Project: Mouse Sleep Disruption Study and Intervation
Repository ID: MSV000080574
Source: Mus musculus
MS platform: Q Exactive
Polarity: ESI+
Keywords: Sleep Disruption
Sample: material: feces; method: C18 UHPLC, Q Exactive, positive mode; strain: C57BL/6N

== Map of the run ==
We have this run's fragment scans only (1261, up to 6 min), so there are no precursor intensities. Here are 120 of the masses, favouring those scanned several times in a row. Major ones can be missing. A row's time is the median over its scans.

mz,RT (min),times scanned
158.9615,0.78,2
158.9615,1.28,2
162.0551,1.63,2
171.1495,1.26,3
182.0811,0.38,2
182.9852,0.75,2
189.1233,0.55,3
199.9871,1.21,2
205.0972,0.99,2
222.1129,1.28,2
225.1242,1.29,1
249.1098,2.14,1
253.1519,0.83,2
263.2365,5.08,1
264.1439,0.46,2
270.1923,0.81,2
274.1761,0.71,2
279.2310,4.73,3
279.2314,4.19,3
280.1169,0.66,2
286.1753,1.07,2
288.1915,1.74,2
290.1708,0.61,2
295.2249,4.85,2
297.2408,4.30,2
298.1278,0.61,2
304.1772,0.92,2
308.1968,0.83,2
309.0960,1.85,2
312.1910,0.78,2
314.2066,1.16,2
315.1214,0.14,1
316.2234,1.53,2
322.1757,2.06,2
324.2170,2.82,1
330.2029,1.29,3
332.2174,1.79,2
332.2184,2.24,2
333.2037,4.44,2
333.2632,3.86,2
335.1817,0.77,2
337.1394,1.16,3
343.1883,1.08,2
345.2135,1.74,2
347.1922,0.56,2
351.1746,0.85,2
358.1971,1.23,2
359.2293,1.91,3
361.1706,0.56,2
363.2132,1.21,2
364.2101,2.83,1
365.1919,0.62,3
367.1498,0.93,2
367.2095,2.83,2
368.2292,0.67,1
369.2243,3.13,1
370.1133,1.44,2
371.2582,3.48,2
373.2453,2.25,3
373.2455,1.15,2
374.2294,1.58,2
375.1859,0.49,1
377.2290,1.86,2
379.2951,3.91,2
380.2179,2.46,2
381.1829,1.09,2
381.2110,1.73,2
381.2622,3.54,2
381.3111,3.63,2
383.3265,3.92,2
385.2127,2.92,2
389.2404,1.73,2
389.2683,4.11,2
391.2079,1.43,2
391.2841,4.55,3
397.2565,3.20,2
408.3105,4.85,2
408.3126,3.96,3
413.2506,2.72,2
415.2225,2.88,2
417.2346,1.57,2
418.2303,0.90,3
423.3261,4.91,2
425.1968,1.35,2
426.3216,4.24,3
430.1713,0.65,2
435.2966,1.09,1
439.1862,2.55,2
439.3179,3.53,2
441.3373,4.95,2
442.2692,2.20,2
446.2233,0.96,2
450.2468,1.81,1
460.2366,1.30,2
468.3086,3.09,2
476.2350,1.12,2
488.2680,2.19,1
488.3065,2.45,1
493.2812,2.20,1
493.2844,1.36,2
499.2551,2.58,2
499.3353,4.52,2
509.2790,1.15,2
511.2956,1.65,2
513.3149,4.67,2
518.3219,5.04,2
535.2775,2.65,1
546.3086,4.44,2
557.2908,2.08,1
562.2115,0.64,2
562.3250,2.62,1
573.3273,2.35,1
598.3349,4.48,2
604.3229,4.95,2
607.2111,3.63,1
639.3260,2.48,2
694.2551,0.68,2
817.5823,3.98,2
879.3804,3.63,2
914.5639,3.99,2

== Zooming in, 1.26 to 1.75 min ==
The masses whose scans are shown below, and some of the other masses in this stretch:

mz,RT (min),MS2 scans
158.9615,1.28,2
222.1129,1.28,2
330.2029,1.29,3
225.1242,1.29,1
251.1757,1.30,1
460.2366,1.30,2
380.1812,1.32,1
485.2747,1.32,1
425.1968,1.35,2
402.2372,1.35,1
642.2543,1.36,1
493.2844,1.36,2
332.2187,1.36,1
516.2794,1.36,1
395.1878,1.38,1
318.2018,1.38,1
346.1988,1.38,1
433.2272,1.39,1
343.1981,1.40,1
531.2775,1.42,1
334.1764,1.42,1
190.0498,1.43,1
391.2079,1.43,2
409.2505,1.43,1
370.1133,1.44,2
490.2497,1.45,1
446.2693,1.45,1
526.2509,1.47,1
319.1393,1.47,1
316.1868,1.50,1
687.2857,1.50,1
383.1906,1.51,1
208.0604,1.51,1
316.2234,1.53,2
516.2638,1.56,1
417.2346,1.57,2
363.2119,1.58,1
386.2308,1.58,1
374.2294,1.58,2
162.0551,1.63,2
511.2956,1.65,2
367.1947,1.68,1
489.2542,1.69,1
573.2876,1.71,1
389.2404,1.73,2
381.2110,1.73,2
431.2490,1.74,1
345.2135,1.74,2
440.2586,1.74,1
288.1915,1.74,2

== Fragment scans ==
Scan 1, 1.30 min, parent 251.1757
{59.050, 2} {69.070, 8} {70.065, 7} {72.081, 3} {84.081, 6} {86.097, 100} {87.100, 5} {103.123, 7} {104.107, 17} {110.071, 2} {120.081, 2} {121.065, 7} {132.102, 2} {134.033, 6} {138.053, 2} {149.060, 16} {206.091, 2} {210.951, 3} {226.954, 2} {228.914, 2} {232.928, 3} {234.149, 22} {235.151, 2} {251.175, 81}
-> Ion C14H23N2O2+, likely [M+H]+ of C14H22N2O2; structure open.
Candidates for C14H22N2O2 [M+H]+, with the chance of each: NCCCCCNC(=O)CCc1ccccc1O (in silico) 0.06 | NCCCCCNC(=O)CCc1ccc(O)cc1 (in silico) 0.05 | none of these 0.89
Peaks: 251.175 precursor | 234.149 C14H20NO2+ loss of NH3 | 149.060 C9H9O2+ | 121.065 C8H9O+ | 104.107 C5H14NO+ | 103.123 C5H15N2+ | 86.097 C5H12N+ | 84.081 C5H10N+ | 70.065 C4H8N+ | 69.070 C5H9+

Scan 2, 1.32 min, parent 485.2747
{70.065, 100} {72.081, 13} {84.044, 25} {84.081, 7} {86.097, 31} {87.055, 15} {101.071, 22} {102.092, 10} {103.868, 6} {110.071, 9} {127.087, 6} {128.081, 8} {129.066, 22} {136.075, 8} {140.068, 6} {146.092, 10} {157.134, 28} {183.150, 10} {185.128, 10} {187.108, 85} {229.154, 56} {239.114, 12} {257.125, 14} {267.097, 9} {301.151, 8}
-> Ion C21H37N6O7+, likely [M+H]+ of C21H36N6O7; structure open. A better scan would help confirm this.
Candidates for C21H36N6O7 [M+H]+, with the chance of each: CCC(C)C(NC(=O)C1CCCN1C(=O)C(CCC(N)=O)NC(=O)C(N)CCC(N)=O)C(=O)O (in silico) 0.08 | CC(C)CC(NC(=O)C1CCCN1C(=O)C(CCC(N)=O)NC(=O)C(N)CCC(N)=O)C(=O)O (in silico) 0.05 | none of these 0.87
Peaks: 301.151 C12H21N4O5+ | 267.097 C12H15N2O5+ | 257.125 C10H17N4O4+ | 229.154 C11H21N2O3+ | 187.108 C8H15N2O3+ | 185.128 C9H17N2O2+ | 183.150 C10H19N2O+ | 157.134 C8H17N2O+ | 146.092 C5H12N3O2+ | 136.075 C8H10NO+ | 129.066 C5H9N2O2+ | 128.081 C5H10N3O+ | 127.087 C6H11N2O+ | 110.071 C5H8N3+ | 102.092 C5H12NO+ | 101.071 C4H9N2O+ | 87.055 C3H7N2O+ | 86.097 C5H12N+ | 84.081 C5H10N+ | 84.044 C4H6NO+ | 72.081 C4H10N+ | 70.065 C4H8N+

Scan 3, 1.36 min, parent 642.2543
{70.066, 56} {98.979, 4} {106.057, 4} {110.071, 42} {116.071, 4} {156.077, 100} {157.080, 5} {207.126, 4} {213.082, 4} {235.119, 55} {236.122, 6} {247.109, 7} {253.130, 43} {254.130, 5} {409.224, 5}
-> Ion C29H36N7O10+, likely [M+H]+ of C29H35N7O10; structure open. Likely class: Polypeptides.
Candidates for C29H35N7O10 [M+H]+, with the chance of each: O=C(O)CC(NC(=O)C(Cc1ccc(O)cc1)NC(=O)C1CCC(=O)N1)C(=O)N1CCCC1C(=O)NC(Cc1cnc[nH]1)C(=O)O (in silico) 0.15 | O=C(O)CC(NC(=O)C1CCC(=O)N1)C(=O)NC(Cc1ccc(O)cc1)C(=O)N1CCCC1C(=O)NC(Cc1cnc[nH]1)C(=O)O (in silico) 0.08 | none of these 0.77
Peaks: 247.109 C13H15N2O3+ | 156.077 C6H10N3O2+ | 110.071 C5H8N3+ | 70.066 C4H8N+

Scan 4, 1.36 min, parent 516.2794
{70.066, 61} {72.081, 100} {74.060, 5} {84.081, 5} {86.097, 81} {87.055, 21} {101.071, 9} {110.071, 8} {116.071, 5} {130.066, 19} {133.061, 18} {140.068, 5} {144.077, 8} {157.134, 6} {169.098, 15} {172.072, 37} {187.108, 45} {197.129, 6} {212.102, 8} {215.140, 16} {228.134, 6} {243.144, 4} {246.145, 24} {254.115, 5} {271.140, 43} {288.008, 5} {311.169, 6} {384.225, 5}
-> Ion C21H38N7O8+, likely [M+H]+ of C21H37N7O8; structure open.
Peaks: 384.225 C17H30N5O5+ | 228.134 C10H18N3O3+ | 215.140 C10H19N2O3+ | 212.102 C9H14N3O3+ | 197.129 C10H17N2O2+ | 187.108 C8H15N2O3+ | 172.072 C6H10N3O3+ | 169.098 C8H13N2O2+ | 157.134 C8H17N2O+ | 144.077 C5H10N3O2+ | 133.061 C4H9N2O3+ | 130.066 C9H8N+ | 116.071 C5H10NO2+ | 110.071 C5H8N3+ | 101.071 C4H9N2O+ | 87.055 C3H7N2O+ | 86.097 C5H12N+ | 84.081 C5H10N+ | 74.060 C3H8NO+ | 72.081 C4H10N+ | 70.066 C4H8N+

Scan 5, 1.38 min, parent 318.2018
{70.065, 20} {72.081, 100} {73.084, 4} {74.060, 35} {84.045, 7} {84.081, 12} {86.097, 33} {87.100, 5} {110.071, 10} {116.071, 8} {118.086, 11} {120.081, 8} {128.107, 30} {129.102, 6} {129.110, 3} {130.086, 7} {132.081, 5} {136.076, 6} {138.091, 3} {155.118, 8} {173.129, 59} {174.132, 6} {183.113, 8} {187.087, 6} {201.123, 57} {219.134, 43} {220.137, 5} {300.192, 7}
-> Ion C14H28N3O5+, likely [M+H]+ of C14H27N3O5; structure open.
Candidates for C14H27N3O5 [M+H]+, with the chance of each: Val-Thr-Val, CC(C)C(N)C(=O)NC(C(=O)NC(C(=O)O)C(C)C)C(C)O 0.49 | none of these 0.51
Peaks: 300.192 C14H26N3O4+ loss of H2O | 219.134 C9H19N2O4+ loss of C5H9NO | 201.123 C9H17N2O3+ | 187.087 C11H11N2O+ | 183.113 C9H15N2O2+ | 173.129 C8H17N2O2+ | 155.118 C8H15N2O+ | 136.076 C8H10NO+ | 132.081 C9H10N+ | 130.086 C6H12NO2+ | 129.102 C6H13N2O+ | 128.107 C7H14NO+ | 118.086 C5H12NO2+ | 116.071 C5H10NO2+ | 110.071 C5H8N3+ | 86.097 C5H12N+ | 84.081 C5H10N+ | 84.045 C4H6NO+ | 74.060 C3H8NO+ | 72.081 C4H10N+ | 70.065 C4H8N+

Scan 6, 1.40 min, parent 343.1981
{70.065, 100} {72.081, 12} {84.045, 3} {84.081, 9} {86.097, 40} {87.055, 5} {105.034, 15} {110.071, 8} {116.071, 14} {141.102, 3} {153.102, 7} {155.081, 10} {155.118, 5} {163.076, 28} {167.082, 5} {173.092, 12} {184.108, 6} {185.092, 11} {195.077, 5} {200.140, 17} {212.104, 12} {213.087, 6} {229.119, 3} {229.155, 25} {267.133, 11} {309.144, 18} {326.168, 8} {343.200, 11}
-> Ion C15H27N4O5+, likely [M+H]+ of C15H26N4O5; structure open.
Candidates for C15H26N4O5 [M+H]+, with the chance of each: Asn-Ile-Pro, CCC(C)C(NC(=O)C(N)CC(N)=O)C(=O)N1CCCC1C(=O)O 0.12 | Asn-Leu-Pro, CC(C)CC(NC(=O)C(N)CC(N)=O)C(=O)N1CCCC1C(=O)O 0.05 | none of these 0.83
Peaks: 343.200 precursor | 267.133 C13H19N2O4+ loss of C2H8N2O | 229.155 C11H21N2O3+ | 213.087 C9H13N2O4+ | 212.104 C9H14N3O3+ | 200.140 C9H18N3O2+ | 195.077 C9H11N2O3+ | 185.092 C8H13N2O3+ | 184.108 C8H14N3O2+ | 173.092 C7H13N2O3+ | 167.082 C8H11N2O2+ | 163.076 C10H11O2+ | 155.118 C8H15N2O+ | 155.081 C7H11N2O2+ | 153.102 C8H13N2O+ | 116.071 C5H10NO2+ | 110.071 C5H8N3+ | 105.034 C7H5O+ | 87.055 C3H7N2O+ | 86.097 C5H12N+ | 84.081 C5H10N+ | 72.081 C4H10N+ | 70.065 C4H8N+

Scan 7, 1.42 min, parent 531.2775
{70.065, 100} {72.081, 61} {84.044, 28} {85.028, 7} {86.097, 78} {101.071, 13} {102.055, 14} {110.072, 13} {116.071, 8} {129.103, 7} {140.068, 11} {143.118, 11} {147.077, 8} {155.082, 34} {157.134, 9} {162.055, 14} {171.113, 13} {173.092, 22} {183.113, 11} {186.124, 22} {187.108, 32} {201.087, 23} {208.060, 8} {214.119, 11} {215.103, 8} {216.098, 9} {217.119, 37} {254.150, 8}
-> Ion C22H39N6O9+, likely [M+H]+ of C22H38N6O9; structure open. Likely class: Polypeptides. A better scan would help confirm this.
Peaks: 254.150 C12H20N3O3+ | 216.098 C8H14N3O4+ | 214.119 C9H16N3O3+ | 208.060 C10H10NO4+ | 201.087 C8H13N2O4+ | 187.108 C8H15N2O3+ | 186.124 C8H16N3O2+ | 183.113 C9H15N2O2+ | 173.092 C7H13N2O3+ | 171.113 C8H15N2O2+ | 162.055 C9H8NO2+ | 157.134 C8H17N2O+ | 155.082 C7H11N2O2+ | 147.077 C5H11N2O3+ | 143.118 C7H15N2O+ | 129.103 C6H13N2O+ | 116.071 C5H10NO2+ | 110.072 C5H8N3+ | 102.055 C4H8NO2+ | 101.071 C4H9N2O+ | 86.097 C5H12N+ | 85.028 C4H5O2+ | 84.044 C4H6NO+ | 72.081 C4H10N+ | 70.065 C4H8N+

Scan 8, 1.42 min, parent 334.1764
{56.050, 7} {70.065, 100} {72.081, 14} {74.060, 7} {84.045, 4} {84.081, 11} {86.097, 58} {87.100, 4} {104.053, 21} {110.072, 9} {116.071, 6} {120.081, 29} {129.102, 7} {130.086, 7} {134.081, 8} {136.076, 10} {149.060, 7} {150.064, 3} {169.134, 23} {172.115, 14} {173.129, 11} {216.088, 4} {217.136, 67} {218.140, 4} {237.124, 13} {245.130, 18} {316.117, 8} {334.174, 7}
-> Best ion formula, uncertain: C17H24N3O4+.
Peaks: 334.174 precursor | 245.130 C14H17N2O2+ loss of C3H7NO2 | 237.124 C12H17N2O3+ loss of C5H7NO | 173.129 C8H17N2O2+ | 169.134 C9H17N2O+ | 149.060 C9H9O2+ | 136.076 C8H10NO+ | 134.081 C5H12NO3+ | 130.086 C6H12NO2+ | 129.102 C6H13N2O+ | 116.071 C5H10NO2+ | 110.072 C5H8N3+ | 86.097 C5H12N+ | 84.081 C5H10N+ | 84.045 C4H6NO+ | 74.060 C3H8NO+ | 72.081 C4H10N+ | 70.065 C4H8N+ | 56.050 C3H6N+

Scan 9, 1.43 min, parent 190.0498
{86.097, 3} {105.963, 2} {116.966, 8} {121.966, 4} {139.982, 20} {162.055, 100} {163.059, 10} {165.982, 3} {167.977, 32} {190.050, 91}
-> [M+H]+ of C10H7NO3, probably Kynurenic acid, O=C(O)c1cc(=O)c2ccccc2[nH]1.
Candidates for C10H7NO3 [M+H]+, with the chance of each: Kynurenic acid, O=C(O)c1cc(=O)c2ccccc2[nH]1 0.84 | none of these 0.16
Peaks: 190.050 precursor | 162.055 C9H8NO2+ loss of CO

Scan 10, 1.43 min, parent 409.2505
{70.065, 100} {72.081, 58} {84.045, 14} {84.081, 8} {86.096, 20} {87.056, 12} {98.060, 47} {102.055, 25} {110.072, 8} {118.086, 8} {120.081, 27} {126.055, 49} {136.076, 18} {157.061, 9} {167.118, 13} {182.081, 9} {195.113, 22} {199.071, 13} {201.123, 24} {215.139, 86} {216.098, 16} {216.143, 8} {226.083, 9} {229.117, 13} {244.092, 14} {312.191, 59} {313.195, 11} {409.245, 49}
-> By mass alone: 167.118 C9H15N2O+, 118.086 C5H12NO2+, 102.055 C4H8NO2+, 87.056 C3H7N2O+, 86.096 C5H12N+, 84.081 C5H10N+, 84.045 C4H6NO+, 72.081 C4H10N+, 70.065 C4H8N+. Possible markers: 86.096 (leucine or isoleucine immonium), 70.065 (proline immonium). No confident formula. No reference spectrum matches.

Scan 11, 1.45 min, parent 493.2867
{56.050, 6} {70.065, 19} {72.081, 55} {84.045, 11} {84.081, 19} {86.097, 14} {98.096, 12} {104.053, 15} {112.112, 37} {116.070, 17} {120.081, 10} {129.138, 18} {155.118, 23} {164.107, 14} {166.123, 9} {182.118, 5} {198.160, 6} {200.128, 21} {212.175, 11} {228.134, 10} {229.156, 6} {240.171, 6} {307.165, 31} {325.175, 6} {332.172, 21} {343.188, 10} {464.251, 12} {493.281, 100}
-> By mass alone: 166.123 C10H16NO+, 129.138 C7H17N2+, 116.070 C5H10NO2+, 112.112 C7H14N+, 98.096 C6H12N+, 86.097 C5H12N+, 84.081 C5H10N+, 84.045 C4H6NO+, 72.081 C4H10N+, 70.065 C4H8N+, 56.050 C3H6N+. Possible markers: 86.097 (leucine or isoleucine immonium), 84.081 (lysine or pipecolate immonium), 84.045 (glutamate or glutamine fragment). No confident formula. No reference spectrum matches.

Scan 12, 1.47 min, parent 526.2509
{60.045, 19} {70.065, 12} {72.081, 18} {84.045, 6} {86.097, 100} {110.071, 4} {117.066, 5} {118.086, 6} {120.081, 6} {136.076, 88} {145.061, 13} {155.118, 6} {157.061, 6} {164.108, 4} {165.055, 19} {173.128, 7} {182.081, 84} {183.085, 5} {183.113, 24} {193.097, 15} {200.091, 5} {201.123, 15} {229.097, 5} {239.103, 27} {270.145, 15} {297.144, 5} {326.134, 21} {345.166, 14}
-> Ion C23H36N5O9+, likely [M+H]+ of C23H35N5O9; structure open. Likely class: Polypeptides.
Candidates for C23H35N5O9 [M+H]+, with the chance of each: CC(C)CC(N)C(=O)NC(CO)C(=O)NC(CO)C(=O)NCC(=O)NC(Cc1ccc(O)cc1)C(=O)O (in silico) 0.21 | none of these 0.79
Peaks: 345.166 C15H25N2O7+ | 326.134 C14H20N3O6+ | 297.144 C14H21N2O5+ | 270.145 C12H20N3O4+ | 239.103 C11H15N2O4+ | 229.097 C13H13N2O2+ | 201.123 C9H17N2O3+ | 200.091 C9H14NO4+ | 193.097 C10H13N2O2+ | 183.113 C9H15N2O2+ | 182.081 C9H12NO3+ | 173.128 C8H17N2O2+ | 165.055 C9H9O3+ | 164.108 C10H14NO+ | 157.061 C6H9N2O3+ | 155.118 C8H15N2O+ | 145.061 C5H9N2O3+ | 136.076 C8H10NO+ | 118.086 C5H12NO2+ | 117.066 C4H9N2O2+ | 110.071 C5H8N3+ | 86.097 C5H12N+ | 84.045 C4H6NO+ | 72.081 C4H10N+ | 70.065 C4H8N+ | 60.045 C2H6NO+

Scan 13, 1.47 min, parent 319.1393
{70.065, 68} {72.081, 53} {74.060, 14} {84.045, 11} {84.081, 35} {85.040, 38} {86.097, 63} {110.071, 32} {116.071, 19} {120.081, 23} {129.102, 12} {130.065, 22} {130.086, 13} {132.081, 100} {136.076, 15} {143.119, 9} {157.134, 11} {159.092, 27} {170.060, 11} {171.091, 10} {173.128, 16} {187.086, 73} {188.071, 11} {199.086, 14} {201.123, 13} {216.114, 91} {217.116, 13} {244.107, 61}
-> [M+H]+ of C15H18N4O4; probably NCC(=O)NC(Cc1c[nH]c2ccccc12)C(=O)NCC(=O)O or a near isomer. Likely class: Carboxylic acids and derivatives.
Peaks: 244.107 C13H14N3O2+ loss of C2H5NO2 | 216.114 C12H14N3O+ | 199.086 C12H11N2O+ | 188.071 C11H10NO2+ | 187.086 C11H11N2O+ | 171.091 C11H11N2+ | 170.060 C11H8NO+ | 159.092 C10H11N2+ | 143.119 C7H15N2O+ | 136.076 C8H10NO+ | 132.081 C9H10N+ | 130.086 C6H12NO2+ | 130.065 C9H8N+ | 129.102 C6H13N2O+ | 116.071 C5H10NO2+ | 110.071 C5H8N3+ | 86.097 C5H12N+ | 85.040 C3H5N2O+ | 84.081 C5H10N+ | 84.045 C4H6NO+ | 74.060 C3H8NO+ | 72.081 C4H10N+ | 70.065 C4H8N+

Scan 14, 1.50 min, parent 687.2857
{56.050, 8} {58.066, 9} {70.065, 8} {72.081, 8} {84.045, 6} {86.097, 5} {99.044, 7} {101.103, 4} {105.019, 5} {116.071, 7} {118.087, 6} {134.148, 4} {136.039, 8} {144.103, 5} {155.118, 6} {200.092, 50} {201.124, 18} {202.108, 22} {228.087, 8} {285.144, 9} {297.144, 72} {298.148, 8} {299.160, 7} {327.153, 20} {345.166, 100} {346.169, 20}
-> By mass alone: 155.118 C8H15N2O+, 118.087 C5H12NO2+, 116.071 C5H10NO2+, 105.019 C3H5O4+, 86.097 C5H12N+, 84.045 C4H6NO+, 72.081 C4H10N+, 70.065 C4H8N+, 58.066 C3H8N+, 56.050 C3H6N+. No confident formula. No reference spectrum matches.

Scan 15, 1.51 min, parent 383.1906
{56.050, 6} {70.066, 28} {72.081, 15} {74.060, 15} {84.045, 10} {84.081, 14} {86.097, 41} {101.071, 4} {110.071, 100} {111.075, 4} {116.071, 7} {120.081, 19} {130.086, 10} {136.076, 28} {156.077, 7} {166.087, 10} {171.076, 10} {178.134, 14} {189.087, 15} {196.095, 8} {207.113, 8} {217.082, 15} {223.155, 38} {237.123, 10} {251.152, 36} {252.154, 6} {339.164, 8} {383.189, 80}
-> By mass alone: 171.076 C7H11N2O3+, 130.086 C6H12NO2+, 116.071 C5H10NO2+, 86.097 C5H12N+, 84.081 C5H10N+, 84.045 C4H6NO+, 74.060 C3H8NO+, 72.081 C4H10N+, 70.066 C4H8N+, 56.050 C3H6N+. Possible markers: 86.097 (leucine or isoleucine immonium), 70.066 (proline immonium). Tentative formulas, best first: C17H27N4O6+, score 0.10. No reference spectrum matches.

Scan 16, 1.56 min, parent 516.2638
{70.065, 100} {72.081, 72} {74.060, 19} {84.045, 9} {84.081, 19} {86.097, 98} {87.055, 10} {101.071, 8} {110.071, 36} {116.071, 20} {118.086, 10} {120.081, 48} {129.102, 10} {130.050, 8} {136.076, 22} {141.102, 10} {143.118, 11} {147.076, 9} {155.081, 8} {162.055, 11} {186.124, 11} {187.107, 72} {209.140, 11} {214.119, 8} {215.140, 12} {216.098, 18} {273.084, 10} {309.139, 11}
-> Best ion formula, uncertain: C22H38N5O9+. Another ion of the same compound would help confirm this.
Peaks: 309.139 C10H21N4O7+ | 216.098 C8H14N3O4+ | 215.140 C10H19N2O3+ | 214.119 C9H16N3O3+ | 209.140 C10H17N4O+ | 187.107 C8H15N2O3+ | 186.124 C8H16N3O2+ | 162.055 C9H8NO2+ | 155.081 C7H11N2O2+ | 147.076 C5H11N2O3+ | 143.118 C7H15N2O+ | 141.102 C7H13N2O+ | 136.076 C8H10NO+ | 130.050 C5H8NO3+ | 129.102 C6H13N2O+ | 118.086 C5H12NO2+ | 116.071 C5H10NO2+ | 110.071 C5H8N3+ | 101.071 C4H9N2O+ | 87.055 C3H7N2O+ | 86.097 C5H12N+ | 84.081 C5H10N+ | 84.045 C4H6NO+ | 74.060 C3H8NO+ | 72.081 C4H10N+ | 70.065 C4H8N+

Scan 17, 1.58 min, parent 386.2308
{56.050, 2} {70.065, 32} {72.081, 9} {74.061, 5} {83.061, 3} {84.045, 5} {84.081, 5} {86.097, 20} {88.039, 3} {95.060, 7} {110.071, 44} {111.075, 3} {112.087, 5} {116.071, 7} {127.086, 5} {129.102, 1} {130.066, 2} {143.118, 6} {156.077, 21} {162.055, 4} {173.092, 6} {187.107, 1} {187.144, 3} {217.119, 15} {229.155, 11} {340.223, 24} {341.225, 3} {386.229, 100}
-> Ion C18H32N3O6+, likely [M+H]+ of C18H31N3O6; structure open.
Peaks: 386.229 precursor | 340.223 C17H30N3O4+ loss of CH2O2 | 229.155 C11H21N2O3+ | 217.119 C9H17N2O4+ | 187.144 C9H19N2O2+ | 173.092 C7H13N2O3+ | 162.055 C9H8NO2+ | 156.077 C6H10N3O2+ | 143.118 C7H15N2O+ | 127.086 C6H11N2O+ | 116.071 C5H10NO2+ | 112.087 C5H10N3+ | 110.071 C5H8N3+ | 95.060 C5H7N2+ | 88.039 C3H6NO2+ | 86.097 C5H12N+ | 84.081 C5H10N+ | 84.045 C4H6NO+ | 83.061 C4H7N2+ | 74.061 C3H8NO+ | 72.081 C4H10N+ | 70.065 C4H8N+

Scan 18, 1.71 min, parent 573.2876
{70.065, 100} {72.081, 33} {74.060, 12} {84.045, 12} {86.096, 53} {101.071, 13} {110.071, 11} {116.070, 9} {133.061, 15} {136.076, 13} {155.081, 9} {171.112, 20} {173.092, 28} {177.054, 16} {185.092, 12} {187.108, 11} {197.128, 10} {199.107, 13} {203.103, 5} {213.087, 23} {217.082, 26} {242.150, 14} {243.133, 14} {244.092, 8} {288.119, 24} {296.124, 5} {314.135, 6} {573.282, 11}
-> By mass alone: 116.070 C5H10NO2+, 110.071 C5H8N3+, 101.071 C4H9N2O+, 86.096 C5H12N+, 84.045 C4H6NO+, 74.060 C3H8NO+, 72.081 C4H10N+, 70.065 C4H8N+. Possible markers: 86.096 (leucine or isoleucine immonium), 70.065 (proline immonium). No confident formula. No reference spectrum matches.

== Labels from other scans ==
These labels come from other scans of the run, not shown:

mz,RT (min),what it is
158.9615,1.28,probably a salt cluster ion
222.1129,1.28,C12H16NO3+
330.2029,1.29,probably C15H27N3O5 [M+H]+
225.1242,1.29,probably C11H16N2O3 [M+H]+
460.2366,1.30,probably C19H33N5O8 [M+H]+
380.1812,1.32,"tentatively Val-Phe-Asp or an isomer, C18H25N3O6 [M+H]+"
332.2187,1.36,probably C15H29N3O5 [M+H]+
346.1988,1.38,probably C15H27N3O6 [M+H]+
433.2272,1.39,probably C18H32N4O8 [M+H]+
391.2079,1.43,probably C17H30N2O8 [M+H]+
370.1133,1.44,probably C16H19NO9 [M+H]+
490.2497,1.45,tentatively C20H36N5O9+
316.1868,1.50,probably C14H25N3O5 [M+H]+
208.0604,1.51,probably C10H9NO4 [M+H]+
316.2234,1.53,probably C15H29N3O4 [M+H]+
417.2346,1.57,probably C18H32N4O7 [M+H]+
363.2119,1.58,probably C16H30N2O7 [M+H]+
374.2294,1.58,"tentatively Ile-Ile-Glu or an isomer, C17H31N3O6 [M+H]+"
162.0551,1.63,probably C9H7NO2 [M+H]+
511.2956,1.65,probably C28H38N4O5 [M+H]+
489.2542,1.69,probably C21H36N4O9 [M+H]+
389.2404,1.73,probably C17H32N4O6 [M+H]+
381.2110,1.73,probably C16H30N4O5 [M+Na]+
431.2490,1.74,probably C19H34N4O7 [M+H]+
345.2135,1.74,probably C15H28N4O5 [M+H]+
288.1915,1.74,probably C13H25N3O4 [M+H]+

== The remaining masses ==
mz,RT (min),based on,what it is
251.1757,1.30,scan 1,probably C14H22N2O2 [M+H]+
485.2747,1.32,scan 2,probably C21H36N6O7 [M+H]+
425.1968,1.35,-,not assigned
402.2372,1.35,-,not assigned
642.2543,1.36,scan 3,probably C29H35N7O10 [M+H]+
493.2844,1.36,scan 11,not assigned
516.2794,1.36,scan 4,probably C21H37N7O8 [M+H]+
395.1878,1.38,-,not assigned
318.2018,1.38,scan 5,probably C14H27N3O5 [M+H]+
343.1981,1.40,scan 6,probably C15H26N4O5 [M+H]+
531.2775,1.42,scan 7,probably C22H38N6O9 [M+H]+
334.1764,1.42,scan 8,tentatively C17H24N3O4+
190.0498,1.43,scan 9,"likely Kynurenic acid, C10H7NO3 [M+H]+"
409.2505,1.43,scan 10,not assigned
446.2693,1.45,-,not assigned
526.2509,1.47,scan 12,probably C23H35N5O9 [M+H]+
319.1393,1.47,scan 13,"likely NCC(=O)NC(Cc1c[nH]c2ccccc12)C(=O)NCC(=O)O or an isomer, C15H18N4O4 [M+H]+"
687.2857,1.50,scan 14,not assigned
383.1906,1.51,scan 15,not assigned
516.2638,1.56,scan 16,tentatively C22H38N5O9+
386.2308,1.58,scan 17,probably C18H31N3O6 [M+H]+
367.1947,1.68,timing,probably [M+Na]+ of the molecule that gives 345.2135 (C15H28N4O5)
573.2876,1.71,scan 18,not assigned
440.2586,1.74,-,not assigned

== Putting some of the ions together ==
- At 1.74 min, 2 masses probably come from one molecule, C15H28N4O5: 345.2135 [M+H]+ and 367.1947 [M+Na]+.